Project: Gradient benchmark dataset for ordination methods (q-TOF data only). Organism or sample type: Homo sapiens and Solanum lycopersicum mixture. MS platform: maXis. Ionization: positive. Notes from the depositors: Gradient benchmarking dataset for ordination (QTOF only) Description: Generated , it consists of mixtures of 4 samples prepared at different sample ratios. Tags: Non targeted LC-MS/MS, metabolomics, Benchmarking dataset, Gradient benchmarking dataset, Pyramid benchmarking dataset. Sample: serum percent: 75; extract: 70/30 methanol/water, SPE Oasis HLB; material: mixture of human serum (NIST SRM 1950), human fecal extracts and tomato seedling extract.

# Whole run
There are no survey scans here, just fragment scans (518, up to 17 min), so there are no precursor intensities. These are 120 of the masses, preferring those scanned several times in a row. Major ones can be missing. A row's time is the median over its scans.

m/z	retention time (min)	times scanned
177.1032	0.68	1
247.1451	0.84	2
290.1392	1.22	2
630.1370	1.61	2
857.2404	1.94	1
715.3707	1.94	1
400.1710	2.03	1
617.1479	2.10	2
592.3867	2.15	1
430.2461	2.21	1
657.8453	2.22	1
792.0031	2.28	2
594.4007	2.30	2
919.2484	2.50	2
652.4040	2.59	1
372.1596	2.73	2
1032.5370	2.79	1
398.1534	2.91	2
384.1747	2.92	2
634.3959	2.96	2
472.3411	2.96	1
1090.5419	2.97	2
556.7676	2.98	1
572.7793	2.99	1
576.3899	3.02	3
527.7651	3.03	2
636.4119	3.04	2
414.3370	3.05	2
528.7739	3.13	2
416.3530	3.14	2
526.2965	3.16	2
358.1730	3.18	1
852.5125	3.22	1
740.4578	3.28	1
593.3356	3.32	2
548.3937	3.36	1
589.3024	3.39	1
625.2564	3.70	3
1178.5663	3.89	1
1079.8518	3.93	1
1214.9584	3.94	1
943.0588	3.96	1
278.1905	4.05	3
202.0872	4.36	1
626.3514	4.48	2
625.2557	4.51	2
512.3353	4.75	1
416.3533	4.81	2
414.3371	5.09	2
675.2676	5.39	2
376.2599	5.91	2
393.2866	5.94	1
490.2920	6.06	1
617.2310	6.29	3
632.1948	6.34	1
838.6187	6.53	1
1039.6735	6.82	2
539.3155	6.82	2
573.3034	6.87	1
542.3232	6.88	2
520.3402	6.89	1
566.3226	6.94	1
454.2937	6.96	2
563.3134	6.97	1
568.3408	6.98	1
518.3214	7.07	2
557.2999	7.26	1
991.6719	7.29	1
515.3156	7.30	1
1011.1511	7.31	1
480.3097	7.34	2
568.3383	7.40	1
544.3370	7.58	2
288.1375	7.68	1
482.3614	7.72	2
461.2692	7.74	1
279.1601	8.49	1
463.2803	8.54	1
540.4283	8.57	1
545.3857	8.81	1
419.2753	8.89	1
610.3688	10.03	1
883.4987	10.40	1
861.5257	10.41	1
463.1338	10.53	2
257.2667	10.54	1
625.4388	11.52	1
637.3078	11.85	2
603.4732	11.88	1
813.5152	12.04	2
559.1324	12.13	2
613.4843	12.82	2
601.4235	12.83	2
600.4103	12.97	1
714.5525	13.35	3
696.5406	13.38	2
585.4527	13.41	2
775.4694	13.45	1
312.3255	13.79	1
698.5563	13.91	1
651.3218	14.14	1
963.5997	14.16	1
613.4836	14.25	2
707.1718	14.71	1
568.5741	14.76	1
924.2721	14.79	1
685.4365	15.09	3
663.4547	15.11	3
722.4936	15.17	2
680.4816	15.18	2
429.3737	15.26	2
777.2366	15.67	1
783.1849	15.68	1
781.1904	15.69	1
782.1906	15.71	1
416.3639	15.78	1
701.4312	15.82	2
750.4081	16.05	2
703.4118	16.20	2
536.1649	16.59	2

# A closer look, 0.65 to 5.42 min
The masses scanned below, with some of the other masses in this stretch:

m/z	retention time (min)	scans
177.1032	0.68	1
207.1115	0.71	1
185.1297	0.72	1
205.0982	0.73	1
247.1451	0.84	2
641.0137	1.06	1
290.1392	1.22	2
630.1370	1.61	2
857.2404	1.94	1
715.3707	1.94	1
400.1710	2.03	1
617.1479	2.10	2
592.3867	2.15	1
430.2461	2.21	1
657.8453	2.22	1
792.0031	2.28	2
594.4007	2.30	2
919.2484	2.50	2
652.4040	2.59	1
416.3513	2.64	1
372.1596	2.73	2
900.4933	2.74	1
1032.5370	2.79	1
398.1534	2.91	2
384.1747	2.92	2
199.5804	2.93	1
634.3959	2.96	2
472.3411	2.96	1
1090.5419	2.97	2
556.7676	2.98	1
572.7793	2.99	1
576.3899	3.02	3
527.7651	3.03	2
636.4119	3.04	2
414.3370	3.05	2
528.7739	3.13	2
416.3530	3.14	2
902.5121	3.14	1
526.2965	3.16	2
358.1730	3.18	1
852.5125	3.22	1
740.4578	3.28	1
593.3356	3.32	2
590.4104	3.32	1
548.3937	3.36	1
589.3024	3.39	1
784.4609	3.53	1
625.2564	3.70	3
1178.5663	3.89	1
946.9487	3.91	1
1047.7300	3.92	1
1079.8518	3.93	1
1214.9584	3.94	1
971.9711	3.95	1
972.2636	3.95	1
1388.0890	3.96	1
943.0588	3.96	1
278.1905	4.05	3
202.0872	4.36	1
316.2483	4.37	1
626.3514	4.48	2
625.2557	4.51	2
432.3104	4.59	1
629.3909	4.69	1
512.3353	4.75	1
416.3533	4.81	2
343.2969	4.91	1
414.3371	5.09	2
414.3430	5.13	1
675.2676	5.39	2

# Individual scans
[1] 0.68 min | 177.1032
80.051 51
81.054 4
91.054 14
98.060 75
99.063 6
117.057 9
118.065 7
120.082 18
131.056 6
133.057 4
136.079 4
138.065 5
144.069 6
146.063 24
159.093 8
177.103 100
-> Neutral losses: H2O to 159.093. By mass alone: 118.065 C8H8N+, 91.054 C7H7+. Commonly read as 91.054 (benzyl or tropylium), though other structures fit. Formula: undetermined. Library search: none.

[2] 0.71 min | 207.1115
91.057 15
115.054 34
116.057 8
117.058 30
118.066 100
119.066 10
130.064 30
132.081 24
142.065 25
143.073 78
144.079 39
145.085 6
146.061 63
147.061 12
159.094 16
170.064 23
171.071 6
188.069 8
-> Composition C9H16N2NaO2+; not identified further. This ion alone may not settle the call.

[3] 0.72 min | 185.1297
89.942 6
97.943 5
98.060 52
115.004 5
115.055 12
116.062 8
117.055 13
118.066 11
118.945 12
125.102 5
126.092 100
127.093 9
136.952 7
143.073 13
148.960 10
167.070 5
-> Fragments: 126.092 C7H12NO+, 118.066 C8H8N+, 98.060 C5H8NO+. Likely N-[3-(2-oxopyrrolidin-1-yl)propyl]acetamide, CC(=O)NCCCN1CCCC1=O (C9H16N2O2, [M+H]+). Confidence 0.75.
Structure candidates for C9H16N2O2 [M+H]+, most likely first: N-[3-(2-oxopyrrolidin-1-yl)propyl]acetamide, CC(=O)NCCCN1CCCC1=O: 75% | none of these: 25%

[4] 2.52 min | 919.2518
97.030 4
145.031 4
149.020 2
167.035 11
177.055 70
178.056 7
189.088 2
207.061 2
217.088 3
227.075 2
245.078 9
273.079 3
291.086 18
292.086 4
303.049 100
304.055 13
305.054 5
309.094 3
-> Ion formula probably C42H47O23+. This ion alone may not settle the call. Confidence 0.89.

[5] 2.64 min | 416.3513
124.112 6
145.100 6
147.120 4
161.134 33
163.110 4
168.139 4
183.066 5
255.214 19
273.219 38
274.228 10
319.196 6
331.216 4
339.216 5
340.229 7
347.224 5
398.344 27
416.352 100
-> Composition C27H46NO2+; not identified further. A better scan would help confirm this.

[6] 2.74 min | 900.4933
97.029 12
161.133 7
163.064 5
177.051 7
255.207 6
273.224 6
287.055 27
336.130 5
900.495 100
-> Ion formula probably C45H74NO17+. A better scan would help confirm this. Confidence 0.74.

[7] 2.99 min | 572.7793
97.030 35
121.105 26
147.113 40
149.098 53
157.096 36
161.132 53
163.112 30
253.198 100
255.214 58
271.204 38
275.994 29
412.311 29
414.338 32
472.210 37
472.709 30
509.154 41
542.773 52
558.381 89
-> By mass alone: 163.112 C11H15O+, 161.132 C12H17+. Formula: undetermined. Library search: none.

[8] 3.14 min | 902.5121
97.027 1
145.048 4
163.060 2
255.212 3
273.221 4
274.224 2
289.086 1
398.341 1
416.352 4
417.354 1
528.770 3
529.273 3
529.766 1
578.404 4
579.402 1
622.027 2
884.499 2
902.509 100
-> Neutral losses: H2O to 884.499, C12H20O10 to 578.404. Peaks explained: 884.499 C45H74NO16+, 578.404 C33H56NO7+, 416.352 C27H46NO2+, 273.221 C19H29O+, 255.212 C19H27+, 163.060 C6H11O5+. [M+H]+ of C45H75NO17; a weak lead is CC1CCC2(NC1)OC1CC3C4CCC5CC(OC6OC(CO)C(OC7OC(CO)C(O)C(O)C7OC7OC(CO)C(O)C(O)C7O)C(O)C6O)CCC5(C)C4CCC3(C)C1C2C or something close to it. Confidence 0.50.
Structure candidates for C45H75NO17 [M+H]+, most likely first: CC1CCC2(NC1)OC1CC3C4CCC5CC(OC6OC(CO)C(OC7OC(CO)C(O)C(O)C7OC7OC(CO)C(O)C(O)C7O)C(O)C6O)CCC5(C)C4CCC3(C)C1C2C: 40% | CC1CCC2(NC1)OC1CC3C4CCC5(C)CCC(OC6OC(CO)C(OC7OC(CO)C(O)C(O)C7OC7OC(CO)C(O)C(O)C7O)C(O)C6O)CC5C4CCC3(C)C1C2C: 5% | CC1CC(O)C2C(C)C3C(CC4C5CCC6CC(OC7OC(CO)C(OC8OC(CO)C(O)C(O)C8OC8OC(CO)C(O)C(O)C8O)C(O)C7O)CCC6(C)C5CCC43C)N2C1: 4% | none of these: 51%

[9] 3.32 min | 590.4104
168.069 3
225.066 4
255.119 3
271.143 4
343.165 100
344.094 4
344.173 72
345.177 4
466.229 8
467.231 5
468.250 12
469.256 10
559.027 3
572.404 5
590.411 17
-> Candidate ion formulas, none certain: C31H60NO7S+, score 0.63. Top candidate: [M+H]+ of C31H59NO7S. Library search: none.

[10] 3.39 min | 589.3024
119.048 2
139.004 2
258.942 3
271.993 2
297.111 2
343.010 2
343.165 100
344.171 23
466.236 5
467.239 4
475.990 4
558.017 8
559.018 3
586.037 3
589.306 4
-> [M+H]+ of C33H40N4O6; best candidate, uncertain: C=CC1=C(C)C(CC2=NC(=Cc3[nH]c(CC4NC(=O)C(C)=C4CC)c(C)c3CCC(=O)O)C(CCC(=O)O)=C2C)NC1=O. Confidence 0.53.
Structure candidates for C33H40N4O6 [M+H]+, most likely first: C=CC1=C(C)C(CC2=NC(=Cc3[nH]c(CC4NC(=O)C(C)=C4CC)c(C)c3CCC(=O)O)C(CCC(=O)O)=C2C)NC1=O: 53% | none of these: 47%

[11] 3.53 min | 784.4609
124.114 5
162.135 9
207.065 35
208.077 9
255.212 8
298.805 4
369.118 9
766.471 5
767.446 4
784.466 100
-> Assigned product ions: 369.118 C17H21O9+, 208.077 C14H10NO+, 207.065 C11H11O4+. Likely formula C44H65NO11 ([M+H]+, ion C44H66NO11+). Confidence 0.87.
Structure candidates for C44H65NO11 [M+H]+, most likely first: COc1cc(C=CC(=O)OCC2OC(OC3CCC4(C)C(CCC5C4CCC4(C)C5CC5OC6(CCC(C)CN6)C(C)C54)C3)C(O)C(O)C2O)cc(OC)c1O (in silico): 20% | none of these: 80%

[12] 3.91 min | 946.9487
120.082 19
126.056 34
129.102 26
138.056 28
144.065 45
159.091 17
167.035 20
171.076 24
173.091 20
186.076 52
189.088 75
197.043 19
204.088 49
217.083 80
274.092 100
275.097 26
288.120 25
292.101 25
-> By mass alone: 171.076 C7H11N2O3+, 144.065 C6H10NO3+, 138.056 C7H8NO2+, 129.102 C6H13N2O+, 126.056 C6H8NO2+. Formula: undetermined. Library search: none.

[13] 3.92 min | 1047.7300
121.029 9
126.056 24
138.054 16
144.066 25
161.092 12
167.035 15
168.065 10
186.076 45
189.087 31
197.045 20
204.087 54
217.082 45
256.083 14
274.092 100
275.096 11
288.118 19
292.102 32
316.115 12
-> Fragment formulas: 274.092 C11H16NO7+, 204.087 C8H14NO5+. Ion formula probably C55H103N2O16+. Confidence 0.58.
Structure candidates for C55H102N2O16 [M+H]+, most likely first: GM4 d18:1/20:0, CCCCCCCCCCCCCC=CC(O)C(COC1OC(CO)C(O)C(OC2(C(=O)O)CC(O)C(NC(C)=O)C(C(O)C(O)CO)O2)C1O)NC(=O)CCCCCCCCCCCCCCCCCCC: 16% | GM4 d20:1/18:0, CCCCCCCCCCCCCCCC=CC(O)C(COC1OC(CO)C(O)C(OC2(C(=O)O)CC(O)C(NC(C)=O)C(C(O)C(O)CO)O2)C1O)NC(=O)CCCCCCCCCCCCCCCCC: 6% | none of these: 78%

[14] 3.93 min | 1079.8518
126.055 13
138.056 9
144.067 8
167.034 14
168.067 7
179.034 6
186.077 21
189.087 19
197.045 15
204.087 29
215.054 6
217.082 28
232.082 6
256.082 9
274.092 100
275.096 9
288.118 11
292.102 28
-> By mass alone: 138.056 C7H8NO2+, 126.055 C6H8NO2+. Formula: undetermined. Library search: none.

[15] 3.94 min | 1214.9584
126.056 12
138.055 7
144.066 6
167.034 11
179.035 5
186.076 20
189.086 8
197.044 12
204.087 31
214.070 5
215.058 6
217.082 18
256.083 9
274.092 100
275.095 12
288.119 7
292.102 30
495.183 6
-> By mass alone: 144.066 C6H10NO3+, 126.056 C6H8NO2+. Formula: undetermined. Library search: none.

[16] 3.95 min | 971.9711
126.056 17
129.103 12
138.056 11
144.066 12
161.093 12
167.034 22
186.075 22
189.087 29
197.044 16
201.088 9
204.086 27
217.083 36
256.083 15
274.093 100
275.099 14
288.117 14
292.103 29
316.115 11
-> By mass alone: 144.066 C6H10NO3+, 129.103 C6H13N2O+, 126.056 C6H8NO2+. Formula: undetermined. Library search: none.

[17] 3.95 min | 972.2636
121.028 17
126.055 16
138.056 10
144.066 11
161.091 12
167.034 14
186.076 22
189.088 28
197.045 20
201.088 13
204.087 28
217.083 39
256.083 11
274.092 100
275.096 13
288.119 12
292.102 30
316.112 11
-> By mass alone: 144.066 C6H10NO3+. Formula: undetermined. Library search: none.

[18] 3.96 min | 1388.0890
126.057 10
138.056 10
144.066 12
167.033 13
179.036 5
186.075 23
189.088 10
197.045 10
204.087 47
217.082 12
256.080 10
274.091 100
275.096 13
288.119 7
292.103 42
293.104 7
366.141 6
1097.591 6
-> By mass alone: 144.066 C6H10NO3+, 138.056 C7H8NO2+. Formula: undetermined. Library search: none.

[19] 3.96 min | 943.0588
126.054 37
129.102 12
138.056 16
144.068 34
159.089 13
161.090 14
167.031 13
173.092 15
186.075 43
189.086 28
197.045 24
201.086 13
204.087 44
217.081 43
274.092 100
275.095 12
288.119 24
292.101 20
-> By mass alone: 173.092 C7H13N2O3+, 138.056 C7H8NO2+, 129.102 C6H13N2O+. Formula: undetermined. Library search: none.

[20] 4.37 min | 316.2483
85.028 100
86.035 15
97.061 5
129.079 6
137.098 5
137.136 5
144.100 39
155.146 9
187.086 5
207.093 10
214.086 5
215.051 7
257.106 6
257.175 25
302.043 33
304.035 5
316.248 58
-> Neutral losses: C3H9N to 257.175. Composition C17H34NO4+; not identified further. Confidence 0.97. Class: Fatty Acyls. A better scan would help confirm this.

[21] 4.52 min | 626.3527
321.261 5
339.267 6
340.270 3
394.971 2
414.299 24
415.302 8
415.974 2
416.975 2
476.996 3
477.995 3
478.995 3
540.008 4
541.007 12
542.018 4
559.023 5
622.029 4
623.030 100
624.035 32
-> Peaks explained: 414.299 C26H40NO3+, 339.267 C24H35O+. Likely formula C32H51NO11 ([M+H]+, ion C32H52NO11+). Much of the strong signal is not assigned to this ion.

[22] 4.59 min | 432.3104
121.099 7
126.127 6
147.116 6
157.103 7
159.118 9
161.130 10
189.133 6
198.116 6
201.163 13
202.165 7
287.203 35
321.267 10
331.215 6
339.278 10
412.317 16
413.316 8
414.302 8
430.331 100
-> Fragments: 414.302 C26H40NO3+, 201.163 C15H21+, 159.118 C12H15+. Ion formula probably C26H42NO4+. Much of the strong signal is not assigned to this ion.

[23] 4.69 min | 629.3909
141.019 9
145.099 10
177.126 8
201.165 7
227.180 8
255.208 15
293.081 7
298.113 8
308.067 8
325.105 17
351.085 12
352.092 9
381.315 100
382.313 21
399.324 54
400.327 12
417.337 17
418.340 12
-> Composition C33H57O11+; not identified further. A better scan would help confirm this.

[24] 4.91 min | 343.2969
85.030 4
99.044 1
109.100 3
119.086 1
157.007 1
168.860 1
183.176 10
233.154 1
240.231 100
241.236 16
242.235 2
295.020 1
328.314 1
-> Ion formula probably C19H39N2O3+. A better scan would help confirm this.

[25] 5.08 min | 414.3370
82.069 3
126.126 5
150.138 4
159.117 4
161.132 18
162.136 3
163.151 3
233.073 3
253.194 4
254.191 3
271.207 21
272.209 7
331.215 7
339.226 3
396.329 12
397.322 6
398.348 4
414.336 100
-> Ion formula probably C27H44NO2+. Possibly formed in the source.

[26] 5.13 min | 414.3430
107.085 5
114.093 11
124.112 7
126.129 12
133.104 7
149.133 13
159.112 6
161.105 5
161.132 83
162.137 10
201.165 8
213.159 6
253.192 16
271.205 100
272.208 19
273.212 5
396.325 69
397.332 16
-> By mass alone: 161.132 C12H17+, 149.133 C11H17+, 126.129 C8H16N+, 124.112 C8H14N+, 107.085 C8H11+. Formula: undetermined. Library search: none.

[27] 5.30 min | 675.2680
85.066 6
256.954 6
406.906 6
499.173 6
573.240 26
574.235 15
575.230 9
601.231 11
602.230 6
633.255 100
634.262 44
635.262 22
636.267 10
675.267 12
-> Neutral losses: C2H2O to 633.255. By mass alone: 85.066 C5H9O+. Formula: undetermined. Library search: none.

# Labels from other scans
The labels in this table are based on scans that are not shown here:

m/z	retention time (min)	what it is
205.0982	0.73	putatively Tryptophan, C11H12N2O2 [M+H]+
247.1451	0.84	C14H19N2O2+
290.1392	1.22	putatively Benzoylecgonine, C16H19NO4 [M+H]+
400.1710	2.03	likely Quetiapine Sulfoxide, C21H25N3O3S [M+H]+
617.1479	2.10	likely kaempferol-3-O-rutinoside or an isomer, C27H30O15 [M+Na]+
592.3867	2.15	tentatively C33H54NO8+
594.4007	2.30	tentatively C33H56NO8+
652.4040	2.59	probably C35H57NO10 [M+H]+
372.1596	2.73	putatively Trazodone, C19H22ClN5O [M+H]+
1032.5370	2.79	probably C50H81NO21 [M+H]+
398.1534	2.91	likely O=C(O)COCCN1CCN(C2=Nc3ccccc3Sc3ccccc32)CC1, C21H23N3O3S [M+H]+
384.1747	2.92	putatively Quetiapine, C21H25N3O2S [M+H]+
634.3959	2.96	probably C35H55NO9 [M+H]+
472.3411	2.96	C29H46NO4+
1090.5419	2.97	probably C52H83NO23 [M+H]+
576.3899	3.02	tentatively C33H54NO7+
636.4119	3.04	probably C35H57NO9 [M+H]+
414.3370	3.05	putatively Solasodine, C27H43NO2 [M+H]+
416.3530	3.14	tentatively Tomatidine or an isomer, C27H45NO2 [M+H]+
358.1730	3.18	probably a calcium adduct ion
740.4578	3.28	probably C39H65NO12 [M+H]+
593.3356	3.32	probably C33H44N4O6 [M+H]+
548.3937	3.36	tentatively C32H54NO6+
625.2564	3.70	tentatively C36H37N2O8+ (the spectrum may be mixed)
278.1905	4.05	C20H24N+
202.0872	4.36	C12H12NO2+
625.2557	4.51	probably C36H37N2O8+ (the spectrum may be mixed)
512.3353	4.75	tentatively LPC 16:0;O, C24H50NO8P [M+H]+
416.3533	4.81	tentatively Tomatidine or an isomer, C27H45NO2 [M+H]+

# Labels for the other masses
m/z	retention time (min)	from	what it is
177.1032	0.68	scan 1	unknown
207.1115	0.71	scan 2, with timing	probably [M+Na]+ of the molecule that gives 185.1297 (likely N-[3-(2-oxopyrrolidin-1-yl)propyl]acetamide)
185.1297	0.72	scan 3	likely N-[3-(2-oxopyrrolidin-1-yl)propyl]acetamide, C9H16N2O2 [M+H]+
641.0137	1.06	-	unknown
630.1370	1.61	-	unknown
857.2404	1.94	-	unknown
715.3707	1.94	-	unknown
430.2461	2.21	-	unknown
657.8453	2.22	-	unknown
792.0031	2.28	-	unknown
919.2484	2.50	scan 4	tentatively C42H47O23+
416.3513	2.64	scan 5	probably C27H46NO2+
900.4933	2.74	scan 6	tentatively C45H74NO17+
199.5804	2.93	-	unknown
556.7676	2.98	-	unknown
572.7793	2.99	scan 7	unknown
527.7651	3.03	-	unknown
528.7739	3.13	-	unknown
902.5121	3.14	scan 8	tentatively CC1CCC2(NC1)OC1CC3C4CCC5CC(OC6OC(CO)C(OC7OC(CO)C(O)C(O)C7OC7OC(CO)C(O)C(O)C7O)C(O)C6O)CCC5(C)C4CCC3(C)C1C2C or an isomer, C45H75NO17 [M+H]+
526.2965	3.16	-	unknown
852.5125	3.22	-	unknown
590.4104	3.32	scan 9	unknown
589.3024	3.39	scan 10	tentatively C=CC1=C(C)C(CC2=NC(=Cc3[nH]c(CC4NC(=O)C(C)=C4CC)c(C)c3CCC(=O)O)C(CCC(=O)O)=C2C)NC1=O, C33H40N4O6 [M+H]+
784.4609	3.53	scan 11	probably C44H65NO11 [M+H]+
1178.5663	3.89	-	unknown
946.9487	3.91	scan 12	unknown
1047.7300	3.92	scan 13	tentatively C55H103N2O16+
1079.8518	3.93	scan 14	unknown
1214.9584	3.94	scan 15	unknown
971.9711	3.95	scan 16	unknown
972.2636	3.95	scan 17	unknown
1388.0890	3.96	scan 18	unknown
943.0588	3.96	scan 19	unknown
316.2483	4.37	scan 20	probably C17H34NO4+
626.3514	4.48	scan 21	probably C32H51NO11 [M+H]+ (the spectrum may be mixed)
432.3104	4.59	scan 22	tentatively C26H42NO4+ (the spectrum may be mixed)
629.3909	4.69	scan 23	probably C33H57O11+
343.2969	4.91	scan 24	tentatively C19H39N2O3+
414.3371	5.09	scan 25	tentatively C27H44NO2+
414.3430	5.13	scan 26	unknown
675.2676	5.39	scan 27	unknown

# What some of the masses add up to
- At 0.72 min, 2 masses probably come from one molecule, likely N-[3-(2-oxopyrrolidin-1-yl)propyl]acetamide (C9H16N2O2): 185.1297 [M+H]+ and 207.1115 [M+Na]+.